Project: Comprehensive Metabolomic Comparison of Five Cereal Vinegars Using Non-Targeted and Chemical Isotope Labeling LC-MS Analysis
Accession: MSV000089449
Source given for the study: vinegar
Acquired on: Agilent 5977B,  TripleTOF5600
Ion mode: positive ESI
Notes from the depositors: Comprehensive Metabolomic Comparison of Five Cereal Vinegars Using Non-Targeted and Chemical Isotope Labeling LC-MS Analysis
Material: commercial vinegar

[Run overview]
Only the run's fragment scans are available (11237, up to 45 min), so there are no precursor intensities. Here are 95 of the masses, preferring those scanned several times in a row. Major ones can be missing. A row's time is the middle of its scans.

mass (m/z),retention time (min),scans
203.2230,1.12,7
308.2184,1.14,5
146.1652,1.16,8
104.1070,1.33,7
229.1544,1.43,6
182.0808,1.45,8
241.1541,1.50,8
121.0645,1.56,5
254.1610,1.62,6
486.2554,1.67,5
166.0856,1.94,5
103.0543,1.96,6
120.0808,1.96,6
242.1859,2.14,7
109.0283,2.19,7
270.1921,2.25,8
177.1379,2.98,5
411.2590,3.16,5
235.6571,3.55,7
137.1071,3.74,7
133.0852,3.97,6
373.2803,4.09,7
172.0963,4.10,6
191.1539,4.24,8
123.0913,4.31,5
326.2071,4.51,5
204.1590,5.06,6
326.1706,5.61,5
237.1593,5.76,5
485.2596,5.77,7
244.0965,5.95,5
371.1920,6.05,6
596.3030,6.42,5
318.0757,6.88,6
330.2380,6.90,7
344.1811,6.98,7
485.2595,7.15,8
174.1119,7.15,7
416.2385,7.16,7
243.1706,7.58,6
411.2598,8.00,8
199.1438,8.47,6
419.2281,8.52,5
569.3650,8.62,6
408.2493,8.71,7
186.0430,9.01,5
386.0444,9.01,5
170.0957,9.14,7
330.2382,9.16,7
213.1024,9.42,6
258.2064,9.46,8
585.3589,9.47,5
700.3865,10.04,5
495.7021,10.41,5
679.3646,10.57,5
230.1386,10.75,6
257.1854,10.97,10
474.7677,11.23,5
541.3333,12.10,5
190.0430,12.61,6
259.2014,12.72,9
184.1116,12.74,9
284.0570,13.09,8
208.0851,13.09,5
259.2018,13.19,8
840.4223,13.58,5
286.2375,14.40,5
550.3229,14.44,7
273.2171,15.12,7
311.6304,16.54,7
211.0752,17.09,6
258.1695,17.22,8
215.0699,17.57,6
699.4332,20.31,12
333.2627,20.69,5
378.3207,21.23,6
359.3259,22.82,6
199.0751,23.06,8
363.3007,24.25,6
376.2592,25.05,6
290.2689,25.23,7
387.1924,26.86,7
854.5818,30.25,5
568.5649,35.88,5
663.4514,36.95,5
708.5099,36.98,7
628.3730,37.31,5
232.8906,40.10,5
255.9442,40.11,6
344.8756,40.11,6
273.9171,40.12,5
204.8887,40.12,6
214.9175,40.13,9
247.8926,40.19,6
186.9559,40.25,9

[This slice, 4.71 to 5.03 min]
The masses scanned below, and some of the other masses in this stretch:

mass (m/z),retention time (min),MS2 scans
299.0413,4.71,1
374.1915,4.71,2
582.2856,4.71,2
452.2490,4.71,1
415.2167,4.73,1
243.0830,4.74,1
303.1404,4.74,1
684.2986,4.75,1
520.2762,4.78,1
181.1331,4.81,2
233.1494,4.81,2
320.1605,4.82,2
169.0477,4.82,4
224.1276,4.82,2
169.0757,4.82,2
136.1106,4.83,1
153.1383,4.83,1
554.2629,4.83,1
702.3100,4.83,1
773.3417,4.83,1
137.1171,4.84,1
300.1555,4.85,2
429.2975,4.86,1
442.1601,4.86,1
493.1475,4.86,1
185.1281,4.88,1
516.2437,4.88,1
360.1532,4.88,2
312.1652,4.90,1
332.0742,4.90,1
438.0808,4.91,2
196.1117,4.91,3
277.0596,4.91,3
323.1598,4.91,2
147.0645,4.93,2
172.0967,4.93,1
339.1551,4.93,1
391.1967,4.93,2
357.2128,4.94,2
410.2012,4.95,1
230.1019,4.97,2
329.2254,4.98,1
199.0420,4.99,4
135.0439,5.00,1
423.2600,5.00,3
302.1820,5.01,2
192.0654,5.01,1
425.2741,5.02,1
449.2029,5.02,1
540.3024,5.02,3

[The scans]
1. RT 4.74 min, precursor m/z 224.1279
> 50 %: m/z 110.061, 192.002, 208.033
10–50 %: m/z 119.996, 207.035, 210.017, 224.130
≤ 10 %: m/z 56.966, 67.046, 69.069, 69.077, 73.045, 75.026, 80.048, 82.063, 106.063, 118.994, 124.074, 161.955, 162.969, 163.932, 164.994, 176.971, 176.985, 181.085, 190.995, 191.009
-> Fragments: 181.085 C10H13O3+, 110.061 C6H8NO+. Tentative composition C12H18NO3+. Much of the strong signal is not assigned to this ion.

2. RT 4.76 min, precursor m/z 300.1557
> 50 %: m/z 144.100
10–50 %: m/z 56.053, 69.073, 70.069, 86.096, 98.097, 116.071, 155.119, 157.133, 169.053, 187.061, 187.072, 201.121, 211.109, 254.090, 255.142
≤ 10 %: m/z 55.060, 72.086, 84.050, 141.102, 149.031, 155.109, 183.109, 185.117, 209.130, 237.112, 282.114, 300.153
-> Tentative composition C13H22N3O5+. This scan alone may not settle the call.

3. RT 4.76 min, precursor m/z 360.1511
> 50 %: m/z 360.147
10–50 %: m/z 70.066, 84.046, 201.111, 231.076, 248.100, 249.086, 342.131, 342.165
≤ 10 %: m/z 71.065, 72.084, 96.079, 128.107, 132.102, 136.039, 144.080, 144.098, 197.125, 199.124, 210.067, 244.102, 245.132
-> Low-mass fragments fit 144.080 C10H10N+, 70.066 C4H8N+. Possible markers: 70.066 (proline immonium).

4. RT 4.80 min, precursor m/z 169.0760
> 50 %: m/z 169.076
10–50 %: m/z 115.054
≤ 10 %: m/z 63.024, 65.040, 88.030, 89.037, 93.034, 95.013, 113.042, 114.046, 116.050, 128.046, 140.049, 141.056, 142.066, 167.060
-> Assigned ions: 142.066 C10H8N+, 140.049 C10H6N+, 115.054 C9H7+, 65.040 C5H5+. [M+H]+ of C11H8N2; probably 5-Carboline, c1ccc2c(c1)[nH]c1ccncc12 or a near isomer. Estimated probability 0.73.

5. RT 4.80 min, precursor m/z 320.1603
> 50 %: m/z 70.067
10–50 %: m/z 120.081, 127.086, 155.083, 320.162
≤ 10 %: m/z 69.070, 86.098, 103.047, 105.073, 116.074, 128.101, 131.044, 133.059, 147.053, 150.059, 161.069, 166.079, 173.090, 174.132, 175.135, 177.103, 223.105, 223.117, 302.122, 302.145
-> Tentative composition C16H22N3O4+. This scan alone may not settle the call. Much of the strong signal is not assigned to this ion.

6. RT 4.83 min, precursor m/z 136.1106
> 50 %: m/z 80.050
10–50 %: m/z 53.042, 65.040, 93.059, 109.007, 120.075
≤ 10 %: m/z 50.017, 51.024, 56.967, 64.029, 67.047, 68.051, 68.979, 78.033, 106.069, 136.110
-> Unassigned.

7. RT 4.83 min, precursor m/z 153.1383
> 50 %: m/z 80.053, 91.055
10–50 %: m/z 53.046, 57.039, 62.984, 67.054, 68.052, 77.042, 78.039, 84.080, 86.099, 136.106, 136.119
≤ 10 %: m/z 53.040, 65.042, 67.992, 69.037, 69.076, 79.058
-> Peaks explained: 84.080 C5H10N+, 67.054 C5H7+. Tentative composition C9H17N2+. Much of the strong signal is not assigned to this ion.

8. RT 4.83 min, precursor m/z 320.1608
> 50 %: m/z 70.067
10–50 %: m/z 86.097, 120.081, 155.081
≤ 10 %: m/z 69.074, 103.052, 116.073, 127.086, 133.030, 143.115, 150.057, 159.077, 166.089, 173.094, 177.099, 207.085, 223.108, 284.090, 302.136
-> Tentative composition C16H22N3O4+. This scan alone may not settle the call. Much of the strong signal is not assigned to this ion.

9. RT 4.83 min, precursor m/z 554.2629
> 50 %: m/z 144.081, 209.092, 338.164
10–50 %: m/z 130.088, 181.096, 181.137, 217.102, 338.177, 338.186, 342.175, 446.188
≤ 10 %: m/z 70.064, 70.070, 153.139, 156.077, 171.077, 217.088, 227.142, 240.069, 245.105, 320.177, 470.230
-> Low-mass fragments fit 153.139 C9H17N2+, 144.081 C10H10N+, 130.088 C6H12NO2+.

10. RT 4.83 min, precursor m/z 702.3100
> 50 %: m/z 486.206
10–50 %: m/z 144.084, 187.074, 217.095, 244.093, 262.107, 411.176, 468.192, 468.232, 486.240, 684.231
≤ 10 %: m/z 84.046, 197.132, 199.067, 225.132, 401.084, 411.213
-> No annotation.

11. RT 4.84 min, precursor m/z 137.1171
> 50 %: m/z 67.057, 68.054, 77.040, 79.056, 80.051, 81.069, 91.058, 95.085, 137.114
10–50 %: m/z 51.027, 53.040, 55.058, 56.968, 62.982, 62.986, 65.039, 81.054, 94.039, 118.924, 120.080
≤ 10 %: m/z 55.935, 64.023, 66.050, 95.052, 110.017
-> Not annotated.

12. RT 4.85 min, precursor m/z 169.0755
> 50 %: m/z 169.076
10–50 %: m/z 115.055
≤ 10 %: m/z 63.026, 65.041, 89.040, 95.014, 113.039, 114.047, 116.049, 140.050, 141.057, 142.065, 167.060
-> [M+H]+ of C11H8N2; probably 5-Carboline, c1ccc2c(c1)[nH]c1ccncc12 or a near isomer. Estimated probability 0.74. Class: Indoles and derivatives.

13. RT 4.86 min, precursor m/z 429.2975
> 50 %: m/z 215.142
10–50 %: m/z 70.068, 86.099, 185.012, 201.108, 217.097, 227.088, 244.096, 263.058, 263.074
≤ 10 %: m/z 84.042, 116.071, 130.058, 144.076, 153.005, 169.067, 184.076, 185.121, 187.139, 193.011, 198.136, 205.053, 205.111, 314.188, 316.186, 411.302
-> Low-mass fragments fit 144.076 C5H10N3O2+, 116.071 C5H10NO2+.

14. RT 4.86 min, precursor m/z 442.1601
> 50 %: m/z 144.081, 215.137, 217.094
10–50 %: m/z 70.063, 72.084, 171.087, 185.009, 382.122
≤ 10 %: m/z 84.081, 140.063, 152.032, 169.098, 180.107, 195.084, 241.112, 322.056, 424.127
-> Low-mass fragments fit 144.081 C10H10N+, 84.081 C5H10N+.

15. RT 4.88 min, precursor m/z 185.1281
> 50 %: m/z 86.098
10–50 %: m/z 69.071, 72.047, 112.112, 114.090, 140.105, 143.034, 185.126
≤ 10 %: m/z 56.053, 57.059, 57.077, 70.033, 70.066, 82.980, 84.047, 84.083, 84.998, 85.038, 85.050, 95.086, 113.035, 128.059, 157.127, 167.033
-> Low-mass fragments fit 112.112 C7H14N+, 69.071 C5H9+.

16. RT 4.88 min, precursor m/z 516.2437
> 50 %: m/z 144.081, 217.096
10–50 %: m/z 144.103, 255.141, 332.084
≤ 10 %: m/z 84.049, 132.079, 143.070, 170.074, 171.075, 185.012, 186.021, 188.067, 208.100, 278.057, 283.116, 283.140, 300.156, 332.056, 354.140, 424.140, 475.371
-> Low-mass fragments fit 144.103 C7H14NO2+, 144.081 C10H10N+.

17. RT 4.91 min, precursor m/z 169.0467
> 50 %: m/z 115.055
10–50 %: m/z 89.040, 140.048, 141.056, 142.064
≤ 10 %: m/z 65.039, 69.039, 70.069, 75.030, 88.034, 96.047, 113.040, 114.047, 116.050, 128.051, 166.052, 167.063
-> Unknown.

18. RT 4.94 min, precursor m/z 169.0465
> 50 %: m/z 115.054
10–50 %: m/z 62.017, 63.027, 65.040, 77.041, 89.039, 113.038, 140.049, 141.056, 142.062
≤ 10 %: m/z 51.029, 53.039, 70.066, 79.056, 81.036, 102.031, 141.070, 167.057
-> Low-mass fragments fit 53.039 C4H5+.

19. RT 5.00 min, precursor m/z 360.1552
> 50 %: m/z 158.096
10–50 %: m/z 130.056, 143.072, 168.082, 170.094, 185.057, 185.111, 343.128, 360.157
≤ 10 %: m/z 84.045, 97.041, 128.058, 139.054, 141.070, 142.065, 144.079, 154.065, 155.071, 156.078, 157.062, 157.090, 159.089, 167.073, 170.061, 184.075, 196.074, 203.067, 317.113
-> Fragment formulas: 343.128 C18H19N2O5+, 185.057 C7H9N2O4+, 168.082 C12H10N+, 158.096 C11H12N+. Likely formula C18H21N3O5 ([M+H]+, ion C18H22N3O5+). Estimated probability 0.97.
Ranked candidates for C18H21N3O5 [M+H]+: CC1NC(C(=O)NC(CCC(=O)O)C(=O)O)Cc2c1[nH]c1ccccc21 (in silico) (0.10); none of these (0.90)

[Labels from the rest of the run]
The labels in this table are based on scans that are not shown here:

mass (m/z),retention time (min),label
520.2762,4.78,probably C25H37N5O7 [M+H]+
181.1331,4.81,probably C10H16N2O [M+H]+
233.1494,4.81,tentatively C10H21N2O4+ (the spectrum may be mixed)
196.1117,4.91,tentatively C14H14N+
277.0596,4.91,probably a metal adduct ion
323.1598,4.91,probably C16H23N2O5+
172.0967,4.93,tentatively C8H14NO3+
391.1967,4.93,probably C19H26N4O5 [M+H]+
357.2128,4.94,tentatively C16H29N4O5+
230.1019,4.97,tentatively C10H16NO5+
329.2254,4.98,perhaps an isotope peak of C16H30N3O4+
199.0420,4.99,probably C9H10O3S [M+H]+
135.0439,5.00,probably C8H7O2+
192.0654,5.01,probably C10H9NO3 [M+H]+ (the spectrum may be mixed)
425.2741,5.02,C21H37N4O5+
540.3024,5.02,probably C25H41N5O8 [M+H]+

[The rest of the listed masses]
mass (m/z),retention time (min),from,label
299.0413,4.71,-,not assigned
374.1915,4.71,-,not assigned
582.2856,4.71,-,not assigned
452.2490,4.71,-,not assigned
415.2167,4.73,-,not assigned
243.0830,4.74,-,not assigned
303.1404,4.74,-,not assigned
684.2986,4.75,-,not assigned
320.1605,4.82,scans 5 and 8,tentatively C16H22N3O4+ (the spectrum may be mixed)
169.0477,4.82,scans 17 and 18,not assigned
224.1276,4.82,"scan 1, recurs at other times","tentatively C12H18NO3+ (the spectrum may be mixed) (perhaps background, or a peak's tail)"
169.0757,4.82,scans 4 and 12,"likely 5-Carboline or an isomer, C11H8N2 [M+H]+"
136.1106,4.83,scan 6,not assigned
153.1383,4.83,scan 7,tentatively C9H17N2+ (the spectrum may be mixed)
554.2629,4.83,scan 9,not assigned
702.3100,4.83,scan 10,not assigned
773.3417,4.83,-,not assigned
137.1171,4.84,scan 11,not assigned
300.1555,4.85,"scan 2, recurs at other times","tentatively C13H22N3O5+ (perhaps background, or a peak's tail)"
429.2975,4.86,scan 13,not assigned
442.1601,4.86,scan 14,not assigned
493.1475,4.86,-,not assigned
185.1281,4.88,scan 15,not assigned
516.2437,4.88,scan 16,not assigned
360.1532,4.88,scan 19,probably C18H21N3O5 [M+H]+
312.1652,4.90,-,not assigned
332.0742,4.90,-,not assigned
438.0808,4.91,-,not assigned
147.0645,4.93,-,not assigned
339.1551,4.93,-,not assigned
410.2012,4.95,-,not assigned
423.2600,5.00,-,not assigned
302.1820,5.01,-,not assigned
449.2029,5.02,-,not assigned